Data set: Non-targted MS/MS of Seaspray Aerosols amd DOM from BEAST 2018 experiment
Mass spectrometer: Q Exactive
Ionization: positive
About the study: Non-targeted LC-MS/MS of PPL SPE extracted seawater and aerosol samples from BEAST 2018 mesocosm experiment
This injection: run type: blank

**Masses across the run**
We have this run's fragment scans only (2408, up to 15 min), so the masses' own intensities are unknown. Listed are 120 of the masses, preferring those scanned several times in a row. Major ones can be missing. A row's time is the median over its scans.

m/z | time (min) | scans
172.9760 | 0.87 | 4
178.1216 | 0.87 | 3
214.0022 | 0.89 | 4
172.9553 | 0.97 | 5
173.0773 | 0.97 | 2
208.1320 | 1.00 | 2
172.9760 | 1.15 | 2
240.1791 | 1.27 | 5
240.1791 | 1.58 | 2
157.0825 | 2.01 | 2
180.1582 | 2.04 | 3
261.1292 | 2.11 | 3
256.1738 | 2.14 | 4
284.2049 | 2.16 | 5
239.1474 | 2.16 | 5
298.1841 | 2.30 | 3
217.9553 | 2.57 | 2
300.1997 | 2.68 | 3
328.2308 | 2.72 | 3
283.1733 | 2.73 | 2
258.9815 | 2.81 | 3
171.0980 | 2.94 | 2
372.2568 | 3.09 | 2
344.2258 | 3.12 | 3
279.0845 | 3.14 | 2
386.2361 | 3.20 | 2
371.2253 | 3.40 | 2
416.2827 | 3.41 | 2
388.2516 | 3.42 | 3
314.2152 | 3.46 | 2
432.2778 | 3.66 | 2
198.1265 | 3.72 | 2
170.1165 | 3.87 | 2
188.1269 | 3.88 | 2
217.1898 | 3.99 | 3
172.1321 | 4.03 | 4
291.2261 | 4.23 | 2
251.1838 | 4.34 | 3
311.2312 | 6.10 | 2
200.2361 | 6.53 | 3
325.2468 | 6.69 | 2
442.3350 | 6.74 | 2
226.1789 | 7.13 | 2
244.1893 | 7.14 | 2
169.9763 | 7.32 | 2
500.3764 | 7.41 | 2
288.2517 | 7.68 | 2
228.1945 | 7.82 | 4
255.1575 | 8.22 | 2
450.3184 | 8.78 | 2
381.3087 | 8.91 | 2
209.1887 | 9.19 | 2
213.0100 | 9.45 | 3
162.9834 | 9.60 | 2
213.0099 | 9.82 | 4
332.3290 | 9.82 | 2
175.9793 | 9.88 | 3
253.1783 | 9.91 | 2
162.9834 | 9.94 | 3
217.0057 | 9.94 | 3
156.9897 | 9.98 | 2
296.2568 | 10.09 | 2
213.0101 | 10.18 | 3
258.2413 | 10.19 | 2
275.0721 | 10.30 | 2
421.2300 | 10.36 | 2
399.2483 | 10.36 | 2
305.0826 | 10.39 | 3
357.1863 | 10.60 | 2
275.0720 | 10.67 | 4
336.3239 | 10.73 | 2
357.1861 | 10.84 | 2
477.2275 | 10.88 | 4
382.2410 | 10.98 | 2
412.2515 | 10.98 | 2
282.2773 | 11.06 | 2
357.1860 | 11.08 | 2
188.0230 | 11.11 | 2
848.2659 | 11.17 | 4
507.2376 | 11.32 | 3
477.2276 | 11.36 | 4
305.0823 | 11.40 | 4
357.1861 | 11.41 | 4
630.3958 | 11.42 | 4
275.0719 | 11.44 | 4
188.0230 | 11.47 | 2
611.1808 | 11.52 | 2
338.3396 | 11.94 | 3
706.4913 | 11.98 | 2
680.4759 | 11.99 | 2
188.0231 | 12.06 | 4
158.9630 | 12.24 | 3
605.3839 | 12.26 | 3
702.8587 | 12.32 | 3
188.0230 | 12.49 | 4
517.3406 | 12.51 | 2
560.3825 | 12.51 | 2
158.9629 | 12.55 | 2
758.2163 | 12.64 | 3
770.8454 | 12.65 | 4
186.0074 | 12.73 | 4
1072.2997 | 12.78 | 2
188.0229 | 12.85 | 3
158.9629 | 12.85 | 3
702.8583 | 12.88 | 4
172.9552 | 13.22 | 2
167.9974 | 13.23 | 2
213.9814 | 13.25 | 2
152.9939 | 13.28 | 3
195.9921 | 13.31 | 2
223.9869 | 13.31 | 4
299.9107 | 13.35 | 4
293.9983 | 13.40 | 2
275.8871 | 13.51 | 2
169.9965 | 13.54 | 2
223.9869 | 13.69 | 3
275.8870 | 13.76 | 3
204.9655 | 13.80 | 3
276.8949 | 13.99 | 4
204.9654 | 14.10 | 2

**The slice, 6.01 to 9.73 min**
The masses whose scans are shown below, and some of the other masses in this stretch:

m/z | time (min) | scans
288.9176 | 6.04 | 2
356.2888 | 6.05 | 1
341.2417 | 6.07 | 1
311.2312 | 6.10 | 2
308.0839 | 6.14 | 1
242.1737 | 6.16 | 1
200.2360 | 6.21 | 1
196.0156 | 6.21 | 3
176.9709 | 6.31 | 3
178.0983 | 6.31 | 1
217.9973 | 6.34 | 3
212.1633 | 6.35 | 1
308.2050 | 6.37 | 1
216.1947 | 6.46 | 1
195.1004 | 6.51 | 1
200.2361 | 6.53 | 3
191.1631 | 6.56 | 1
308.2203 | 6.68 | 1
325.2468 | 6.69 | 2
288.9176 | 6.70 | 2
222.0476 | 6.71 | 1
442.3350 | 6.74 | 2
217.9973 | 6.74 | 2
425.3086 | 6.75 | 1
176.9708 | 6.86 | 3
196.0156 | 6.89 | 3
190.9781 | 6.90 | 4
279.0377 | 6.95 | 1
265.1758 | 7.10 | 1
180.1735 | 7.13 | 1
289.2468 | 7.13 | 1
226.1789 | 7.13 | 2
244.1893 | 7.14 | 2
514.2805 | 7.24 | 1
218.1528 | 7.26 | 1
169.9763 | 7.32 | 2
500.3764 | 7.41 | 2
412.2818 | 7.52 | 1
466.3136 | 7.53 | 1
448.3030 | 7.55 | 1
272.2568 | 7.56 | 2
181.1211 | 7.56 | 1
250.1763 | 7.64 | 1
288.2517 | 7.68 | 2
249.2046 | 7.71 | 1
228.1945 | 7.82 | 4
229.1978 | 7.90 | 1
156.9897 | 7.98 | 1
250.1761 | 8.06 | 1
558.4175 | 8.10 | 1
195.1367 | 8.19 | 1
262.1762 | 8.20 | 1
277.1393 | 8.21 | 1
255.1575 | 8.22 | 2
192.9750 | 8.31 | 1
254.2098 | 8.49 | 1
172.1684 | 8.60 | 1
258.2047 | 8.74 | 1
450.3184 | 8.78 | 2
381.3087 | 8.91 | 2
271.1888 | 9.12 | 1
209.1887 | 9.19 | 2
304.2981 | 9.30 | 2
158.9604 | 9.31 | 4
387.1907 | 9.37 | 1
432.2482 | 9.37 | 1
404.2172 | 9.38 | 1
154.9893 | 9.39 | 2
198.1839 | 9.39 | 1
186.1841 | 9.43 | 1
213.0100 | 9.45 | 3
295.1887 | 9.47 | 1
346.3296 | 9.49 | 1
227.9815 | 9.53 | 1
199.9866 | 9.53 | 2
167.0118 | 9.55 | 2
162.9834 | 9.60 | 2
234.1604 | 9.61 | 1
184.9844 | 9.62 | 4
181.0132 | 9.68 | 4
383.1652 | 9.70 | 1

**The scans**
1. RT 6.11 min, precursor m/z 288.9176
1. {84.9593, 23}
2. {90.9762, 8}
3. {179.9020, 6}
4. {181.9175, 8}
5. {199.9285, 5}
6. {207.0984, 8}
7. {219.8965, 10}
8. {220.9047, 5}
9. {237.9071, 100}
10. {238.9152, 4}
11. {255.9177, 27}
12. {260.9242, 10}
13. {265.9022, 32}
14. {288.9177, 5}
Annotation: Reads as inorganic or metal-containing ion. Confidence 0.80.

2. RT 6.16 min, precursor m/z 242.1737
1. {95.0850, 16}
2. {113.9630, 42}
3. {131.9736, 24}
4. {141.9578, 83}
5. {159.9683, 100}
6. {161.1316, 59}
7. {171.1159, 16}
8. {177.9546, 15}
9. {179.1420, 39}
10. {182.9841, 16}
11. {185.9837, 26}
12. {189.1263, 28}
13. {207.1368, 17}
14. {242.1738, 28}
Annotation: Ion formula probably C13H24NO3+. Some main peaks are unassigned, so the spectrum may be mixed.

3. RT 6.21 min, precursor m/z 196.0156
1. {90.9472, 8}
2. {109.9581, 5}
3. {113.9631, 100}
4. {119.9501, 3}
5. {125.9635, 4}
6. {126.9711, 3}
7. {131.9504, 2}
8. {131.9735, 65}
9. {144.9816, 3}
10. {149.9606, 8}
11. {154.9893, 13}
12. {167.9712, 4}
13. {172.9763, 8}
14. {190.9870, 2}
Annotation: Reads as inorganic or metal-containing ion. Confidence 0.80.

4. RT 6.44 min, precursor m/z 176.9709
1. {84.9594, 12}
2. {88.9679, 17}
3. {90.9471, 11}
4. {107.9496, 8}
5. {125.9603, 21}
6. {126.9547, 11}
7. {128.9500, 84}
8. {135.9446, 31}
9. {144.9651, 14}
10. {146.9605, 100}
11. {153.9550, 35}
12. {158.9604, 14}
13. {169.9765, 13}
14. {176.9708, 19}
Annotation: Reads as inorganic or metal-containing ion. Confidence 0.80.

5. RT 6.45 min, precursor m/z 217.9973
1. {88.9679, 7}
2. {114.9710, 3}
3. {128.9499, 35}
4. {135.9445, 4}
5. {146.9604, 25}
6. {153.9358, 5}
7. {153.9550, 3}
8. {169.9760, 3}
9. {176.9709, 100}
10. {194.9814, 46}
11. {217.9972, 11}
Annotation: Reads as inorganic or metal-containing ion. Confidence 0.80.

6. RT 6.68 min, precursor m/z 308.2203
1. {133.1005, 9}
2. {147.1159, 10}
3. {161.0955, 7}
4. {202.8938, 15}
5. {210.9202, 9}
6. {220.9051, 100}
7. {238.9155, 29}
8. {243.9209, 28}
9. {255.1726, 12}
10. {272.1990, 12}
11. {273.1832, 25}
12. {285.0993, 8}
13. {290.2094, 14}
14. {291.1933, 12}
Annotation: Ion formula probably C18H30NO3+. The call may need more than this one scan. Some main peaks are unassigned, so the spectrum may be mixed.

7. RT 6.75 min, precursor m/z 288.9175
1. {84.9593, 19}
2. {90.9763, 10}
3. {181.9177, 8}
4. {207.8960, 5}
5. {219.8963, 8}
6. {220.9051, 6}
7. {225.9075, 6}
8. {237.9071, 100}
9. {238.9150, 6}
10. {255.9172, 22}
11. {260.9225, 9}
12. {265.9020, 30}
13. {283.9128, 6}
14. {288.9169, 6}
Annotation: Reads as inorganic or metal-containing ion. Confidence 0.80.

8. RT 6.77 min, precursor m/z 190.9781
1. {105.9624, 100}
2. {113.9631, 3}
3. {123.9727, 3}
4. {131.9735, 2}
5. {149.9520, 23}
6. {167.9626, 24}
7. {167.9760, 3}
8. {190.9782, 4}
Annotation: Reads as inorganic or metal-containing ion. Confidence 0.80.

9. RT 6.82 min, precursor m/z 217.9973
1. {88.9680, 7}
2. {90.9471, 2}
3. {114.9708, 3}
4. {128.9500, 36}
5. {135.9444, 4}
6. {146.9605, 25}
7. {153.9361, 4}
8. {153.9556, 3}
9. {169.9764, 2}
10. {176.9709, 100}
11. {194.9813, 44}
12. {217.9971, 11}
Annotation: Reads as inorganic or metal-containing ion. Confidence 0.80.

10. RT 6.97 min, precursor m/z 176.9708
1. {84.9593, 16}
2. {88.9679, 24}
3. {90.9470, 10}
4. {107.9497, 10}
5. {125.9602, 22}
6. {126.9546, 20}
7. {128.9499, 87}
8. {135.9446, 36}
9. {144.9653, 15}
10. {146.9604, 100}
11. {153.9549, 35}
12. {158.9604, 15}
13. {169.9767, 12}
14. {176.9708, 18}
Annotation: Reads as inorganic or metal-containing ion. Confidence 0.80.

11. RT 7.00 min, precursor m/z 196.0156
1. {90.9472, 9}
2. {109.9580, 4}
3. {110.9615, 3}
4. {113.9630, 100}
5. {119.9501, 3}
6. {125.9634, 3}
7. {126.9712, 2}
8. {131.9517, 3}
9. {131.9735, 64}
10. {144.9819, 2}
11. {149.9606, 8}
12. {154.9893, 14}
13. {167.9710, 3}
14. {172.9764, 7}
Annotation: Reads as inorganic or metal-containing ion. Confidence 0.80.

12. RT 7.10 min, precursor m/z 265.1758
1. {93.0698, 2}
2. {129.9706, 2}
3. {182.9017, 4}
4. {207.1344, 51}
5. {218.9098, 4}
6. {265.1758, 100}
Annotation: Ion formula probably C14H26NaO3+. Confidence 0.82.
Peaks:
- m/z 265.1758 C14H26NaO3+ (precursor)
- m/z 207.1344 C11H20NaO2+

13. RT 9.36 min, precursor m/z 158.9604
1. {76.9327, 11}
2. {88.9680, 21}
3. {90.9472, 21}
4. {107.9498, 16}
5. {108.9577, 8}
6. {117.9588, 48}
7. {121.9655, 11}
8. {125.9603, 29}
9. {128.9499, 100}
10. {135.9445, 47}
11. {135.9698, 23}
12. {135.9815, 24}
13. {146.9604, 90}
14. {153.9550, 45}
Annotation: Reads as inorganic or metal-containing ion. Confidence 0.80.

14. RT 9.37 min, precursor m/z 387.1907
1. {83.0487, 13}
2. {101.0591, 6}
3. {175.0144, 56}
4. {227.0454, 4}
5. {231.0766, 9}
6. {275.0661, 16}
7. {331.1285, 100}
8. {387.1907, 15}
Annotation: Formula candidates: C19H32O6P+, score 0.59; C24H28NaO3+, score 0.09. If C19H32O6P+: fragments: 331.1285 C15H24O6P+, 275.0661 C11H16O6P+, 231.0766 C10H16O4P+, 175.0144 C6H8O4P+, 101.0591 C5H9O2+, 83.0487 C5H7O+. Losses from the precursor: C4H8 to 331.1285.

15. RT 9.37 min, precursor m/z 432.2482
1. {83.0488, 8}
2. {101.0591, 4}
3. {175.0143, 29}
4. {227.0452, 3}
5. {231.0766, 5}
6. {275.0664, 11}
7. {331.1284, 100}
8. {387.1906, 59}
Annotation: Formula candidates: C21H39NO6P+, score 0.58. If C21H39NO6P+: fragment formulas: 387.1906 C19H32O6P+, 331.1284 C15H24O6P+, 275.0664 C11H16O6P+, 231.0766 C10H16O4P+, 175.0143 C6H8O4P+, 83.0488 C5H7O+. Losses from the precursor: C2H7N to 387.1906.

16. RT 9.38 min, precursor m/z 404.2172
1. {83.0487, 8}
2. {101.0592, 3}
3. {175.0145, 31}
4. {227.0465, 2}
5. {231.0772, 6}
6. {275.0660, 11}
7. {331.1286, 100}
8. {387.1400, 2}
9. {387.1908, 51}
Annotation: Reads as metal adduct ion. Confidence 0.57.

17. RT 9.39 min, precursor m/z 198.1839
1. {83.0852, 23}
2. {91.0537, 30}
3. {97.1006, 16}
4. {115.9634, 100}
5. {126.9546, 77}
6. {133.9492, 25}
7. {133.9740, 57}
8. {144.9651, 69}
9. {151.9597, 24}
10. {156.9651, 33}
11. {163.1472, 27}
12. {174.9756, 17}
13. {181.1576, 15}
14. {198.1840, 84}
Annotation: Ion formula probably C12H24NO+. Some main peaks are unassigned, so the spectrum may be mixed.

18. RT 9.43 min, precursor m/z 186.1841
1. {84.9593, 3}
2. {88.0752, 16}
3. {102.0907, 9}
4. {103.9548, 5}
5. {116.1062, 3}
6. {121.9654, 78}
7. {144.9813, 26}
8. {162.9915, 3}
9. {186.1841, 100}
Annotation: Ion C11H24NO+, likely [M+H]+ of C11H23NO; structure open.

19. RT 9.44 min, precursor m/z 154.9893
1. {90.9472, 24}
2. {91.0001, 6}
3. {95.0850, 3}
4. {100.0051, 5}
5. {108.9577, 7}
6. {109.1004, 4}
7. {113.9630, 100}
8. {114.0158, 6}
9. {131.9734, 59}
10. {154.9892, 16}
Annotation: Likely iron adduct ion: FeC4H7N2O+. Confidence 0.92.

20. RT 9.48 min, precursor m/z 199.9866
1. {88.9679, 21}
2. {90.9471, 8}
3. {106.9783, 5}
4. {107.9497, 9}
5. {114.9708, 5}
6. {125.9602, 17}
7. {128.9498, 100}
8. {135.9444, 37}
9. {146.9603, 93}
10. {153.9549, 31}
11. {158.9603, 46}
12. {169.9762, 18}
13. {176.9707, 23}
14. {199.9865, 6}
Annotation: Reads as inorganic or metal-containing ion. Confidence 0.80.

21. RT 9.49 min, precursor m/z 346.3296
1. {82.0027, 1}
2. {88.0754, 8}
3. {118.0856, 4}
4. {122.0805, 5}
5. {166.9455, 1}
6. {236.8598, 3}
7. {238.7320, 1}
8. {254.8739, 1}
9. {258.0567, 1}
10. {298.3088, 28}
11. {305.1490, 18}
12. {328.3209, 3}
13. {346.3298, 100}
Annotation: Unassigned.

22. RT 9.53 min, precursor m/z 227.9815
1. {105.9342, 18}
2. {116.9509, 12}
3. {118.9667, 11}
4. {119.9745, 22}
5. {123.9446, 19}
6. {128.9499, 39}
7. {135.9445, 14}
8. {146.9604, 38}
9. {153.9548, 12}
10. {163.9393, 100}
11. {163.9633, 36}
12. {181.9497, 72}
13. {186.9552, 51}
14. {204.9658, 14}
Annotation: Reads as inorganic or metal-containing ion. Confidence 0.80.

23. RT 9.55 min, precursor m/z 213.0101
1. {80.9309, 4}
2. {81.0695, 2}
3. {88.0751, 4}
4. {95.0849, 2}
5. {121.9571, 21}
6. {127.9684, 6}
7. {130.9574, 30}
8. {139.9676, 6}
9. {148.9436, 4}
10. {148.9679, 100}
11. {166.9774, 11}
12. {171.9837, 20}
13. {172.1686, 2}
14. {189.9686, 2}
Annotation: Reads as inorganic or metal-containing ion. Confidence 0.80.

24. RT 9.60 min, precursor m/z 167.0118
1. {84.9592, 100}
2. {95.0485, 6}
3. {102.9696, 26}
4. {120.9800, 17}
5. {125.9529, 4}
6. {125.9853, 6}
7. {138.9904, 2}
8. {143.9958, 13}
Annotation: Reads as inorganic or metal-containing ion. Confidence 0.80.

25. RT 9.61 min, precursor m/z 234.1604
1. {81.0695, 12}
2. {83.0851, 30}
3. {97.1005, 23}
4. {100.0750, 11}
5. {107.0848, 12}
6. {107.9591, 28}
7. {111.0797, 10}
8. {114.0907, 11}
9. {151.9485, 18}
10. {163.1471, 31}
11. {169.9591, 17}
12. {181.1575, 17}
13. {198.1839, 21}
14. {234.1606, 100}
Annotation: Ion formula probably C12H25ClNO+. Confidence 0.79.
Peaks:
- m/z 234.1606 C12H25ClNO+ (precursor)
- m/z 198.1839 C12H24NO+
- m/z 114.0907 C6H12NO+
- m/z 111.0797 C7H11O+
- m/z 107.0848 C8H11+
- m/z 100.0750 C5H10NO+
- m/z 97.1005 C7H13+
- m/z 83.0851 C6H11+
- m/z 81.0695 C6H9+

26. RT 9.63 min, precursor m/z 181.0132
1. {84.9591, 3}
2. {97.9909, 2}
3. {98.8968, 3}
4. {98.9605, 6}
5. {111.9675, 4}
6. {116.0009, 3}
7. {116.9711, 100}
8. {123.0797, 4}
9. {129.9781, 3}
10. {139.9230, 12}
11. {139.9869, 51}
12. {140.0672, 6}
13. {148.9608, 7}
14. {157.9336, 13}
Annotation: Reads as inorganic or metal-containing ion. Confidence 0.80.

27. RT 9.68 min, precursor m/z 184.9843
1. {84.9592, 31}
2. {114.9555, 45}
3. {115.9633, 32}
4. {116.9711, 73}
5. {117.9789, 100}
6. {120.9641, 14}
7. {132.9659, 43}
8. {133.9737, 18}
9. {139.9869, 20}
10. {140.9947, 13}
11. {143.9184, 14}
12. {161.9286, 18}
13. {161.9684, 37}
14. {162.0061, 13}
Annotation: Reads as inorganic or metal-containing ion. Confidence 0.80.

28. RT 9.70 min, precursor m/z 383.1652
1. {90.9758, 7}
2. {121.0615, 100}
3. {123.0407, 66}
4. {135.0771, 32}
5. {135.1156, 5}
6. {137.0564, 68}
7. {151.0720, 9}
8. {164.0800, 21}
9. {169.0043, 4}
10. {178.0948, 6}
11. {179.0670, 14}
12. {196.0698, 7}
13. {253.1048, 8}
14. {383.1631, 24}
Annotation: Formula candidates: C17H28NaO8+, score 0.54. If right, neutral C17H28O8, [M+Na]+. If C17H28NaO8+: fragment formulas: 253.1048 C13H17O5+, 179.0670 C8H12NaO3+, 151.0720 C7H12NaO2+, 137.0564 C6H10NaO2+, 135.1156 C10H15+, 135.0771 C7H12NaO+, 123.0407 C5H8NaO2+, 121.0615 C6H10NaO+.

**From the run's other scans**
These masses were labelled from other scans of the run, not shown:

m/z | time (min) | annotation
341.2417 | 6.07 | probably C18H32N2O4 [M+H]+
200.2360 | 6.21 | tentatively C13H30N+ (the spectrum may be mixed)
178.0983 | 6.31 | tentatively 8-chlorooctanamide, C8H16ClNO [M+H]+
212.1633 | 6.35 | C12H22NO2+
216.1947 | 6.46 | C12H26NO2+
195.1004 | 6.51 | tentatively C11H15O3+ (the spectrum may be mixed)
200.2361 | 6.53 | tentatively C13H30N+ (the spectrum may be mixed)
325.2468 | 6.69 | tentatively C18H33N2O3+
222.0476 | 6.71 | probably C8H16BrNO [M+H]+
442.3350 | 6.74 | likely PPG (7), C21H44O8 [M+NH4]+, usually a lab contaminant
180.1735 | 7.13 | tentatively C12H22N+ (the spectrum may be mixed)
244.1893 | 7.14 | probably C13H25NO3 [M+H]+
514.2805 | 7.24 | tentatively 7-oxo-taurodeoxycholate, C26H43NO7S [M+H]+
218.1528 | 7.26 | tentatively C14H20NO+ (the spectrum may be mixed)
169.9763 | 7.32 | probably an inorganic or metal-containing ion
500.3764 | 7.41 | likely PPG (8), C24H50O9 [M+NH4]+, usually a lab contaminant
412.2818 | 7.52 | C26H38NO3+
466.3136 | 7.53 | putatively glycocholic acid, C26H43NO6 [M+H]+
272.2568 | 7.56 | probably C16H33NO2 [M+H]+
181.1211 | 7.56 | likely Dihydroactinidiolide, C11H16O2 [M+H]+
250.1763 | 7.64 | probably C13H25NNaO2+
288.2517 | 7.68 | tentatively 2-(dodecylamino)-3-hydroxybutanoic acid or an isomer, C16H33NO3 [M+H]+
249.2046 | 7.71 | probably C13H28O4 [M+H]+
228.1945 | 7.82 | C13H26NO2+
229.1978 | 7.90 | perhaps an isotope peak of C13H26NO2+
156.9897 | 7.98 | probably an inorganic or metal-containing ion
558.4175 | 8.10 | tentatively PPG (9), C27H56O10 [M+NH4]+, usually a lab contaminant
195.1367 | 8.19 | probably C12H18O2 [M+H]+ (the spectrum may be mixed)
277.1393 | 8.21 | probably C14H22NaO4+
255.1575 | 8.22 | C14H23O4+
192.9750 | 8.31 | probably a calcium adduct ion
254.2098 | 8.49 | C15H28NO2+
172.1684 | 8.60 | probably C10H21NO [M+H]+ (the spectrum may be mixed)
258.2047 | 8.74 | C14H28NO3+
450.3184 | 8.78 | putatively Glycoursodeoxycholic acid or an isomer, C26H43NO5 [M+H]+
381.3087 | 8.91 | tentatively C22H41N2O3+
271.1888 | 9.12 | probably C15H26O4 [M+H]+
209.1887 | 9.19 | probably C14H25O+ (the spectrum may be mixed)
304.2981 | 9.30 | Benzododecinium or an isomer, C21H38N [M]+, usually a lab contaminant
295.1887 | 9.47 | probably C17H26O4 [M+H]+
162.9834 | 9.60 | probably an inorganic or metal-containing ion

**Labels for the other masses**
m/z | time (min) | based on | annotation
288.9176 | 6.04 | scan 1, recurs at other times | probably an inorganic or metal-containing ion (perhaps background, or a peak's tail)
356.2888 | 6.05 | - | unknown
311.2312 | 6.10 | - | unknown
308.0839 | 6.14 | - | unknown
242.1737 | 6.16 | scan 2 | tentatively C13H24NO3+ (the spectrum may be mixed)
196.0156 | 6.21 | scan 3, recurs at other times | probably an inorganic or metal-containing ion (perhaps background, or a peak's tail)
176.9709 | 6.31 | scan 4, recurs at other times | probably an inorganic or metal-containing ion (perhaps background, or a peak's tail)
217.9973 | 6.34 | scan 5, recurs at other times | probably an inorganic or metal-containing ion (perhaps background, or a peak's tail)
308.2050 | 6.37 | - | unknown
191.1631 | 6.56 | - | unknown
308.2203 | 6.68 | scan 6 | tentatively C18H30NO3+ (the spectrum may be mixed)
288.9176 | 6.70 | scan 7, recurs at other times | probably an inorganic or metal-containing ion (perhaps background, or a peak's tail)
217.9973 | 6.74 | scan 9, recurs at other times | probably an inorganic or metal-containing ion (perhaps background, or a peak's tail)
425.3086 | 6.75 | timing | probably [M+H]+ of the molecule that gives 442.3350 (likely PPG (7)), usually a lab contaminant
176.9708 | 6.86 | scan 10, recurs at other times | probably an inorganic or metal-containing ion (perhaps background, or a peak's tail)
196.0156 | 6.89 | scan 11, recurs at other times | probably an inorganic or metal-containing ion (perhaps background, or a peak's tail)
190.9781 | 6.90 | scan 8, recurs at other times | probably an inorganic or metal-containing ion (perhaps background, or a peak's tail)
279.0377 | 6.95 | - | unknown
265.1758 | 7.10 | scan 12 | tentatively C14H26NaO3+
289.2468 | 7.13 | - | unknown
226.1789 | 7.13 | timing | probably [M+H-H2O]+ of the molecule that gives 244.1893 (C13H25NO3)
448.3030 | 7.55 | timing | probably [M+H-H2O]+ of the molecule that gives 466.3136 (putatively glycocholic acid)
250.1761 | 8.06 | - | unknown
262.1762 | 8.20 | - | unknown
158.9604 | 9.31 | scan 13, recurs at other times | probably an inorganic or metal-containing ion (perhaps background, or a peak's tail)
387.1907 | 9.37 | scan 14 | unknown
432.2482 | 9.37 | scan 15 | unknown
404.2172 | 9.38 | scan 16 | probably a metal adduct ion
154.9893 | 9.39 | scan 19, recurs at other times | probably an iron adduct ion (perhaps background, or a peak's tail)
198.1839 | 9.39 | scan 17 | tentatively C12H24NO+ (the spectrum may be mixed)
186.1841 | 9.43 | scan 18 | probably C11H23NO [M+H]+
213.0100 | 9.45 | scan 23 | probably an inorganic or metal-containing ion
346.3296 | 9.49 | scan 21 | unknown
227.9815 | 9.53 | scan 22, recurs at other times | probably an inorganic or metal-containing ion (perhaps background, or a peak's tail)
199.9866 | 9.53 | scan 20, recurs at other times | probably an inorganic or metal-containing ion (perhaps background, or a peak's tail)
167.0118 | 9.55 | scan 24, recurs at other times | probably an inorganic or metal-containing ion (perhaps background, or a peak's tail)
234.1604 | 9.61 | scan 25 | tentatively C12H25ClNO+
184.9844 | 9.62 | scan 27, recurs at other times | probably an inorganic or metal-containing ion (perhaps background, or a peak's tail)
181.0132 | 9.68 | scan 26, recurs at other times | probably an inorganic or metal-containing ion (perhaps background, or a peak's tail)
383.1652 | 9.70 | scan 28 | unknown

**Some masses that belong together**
- At 6.74 min, 2 masses probably come from one molecule, likely PPG (7) (C21H44O8), usually a lab contaminant: 442.3350 [M+NH4]+ and 425.3086 [M+H]+.
- At 7.14 min, 2 masses probably come from one molecule, C13H25NO3: 244.1893 [M+H]+ and 226.1789 [M+H-H2O]+.
- At 7.53 min, 2 masses probably come from one molecule, putatively glycocholic acid (C26H43NO6): 466.3136 [M+H]+ and 448.3030 [M+H-H2O]+.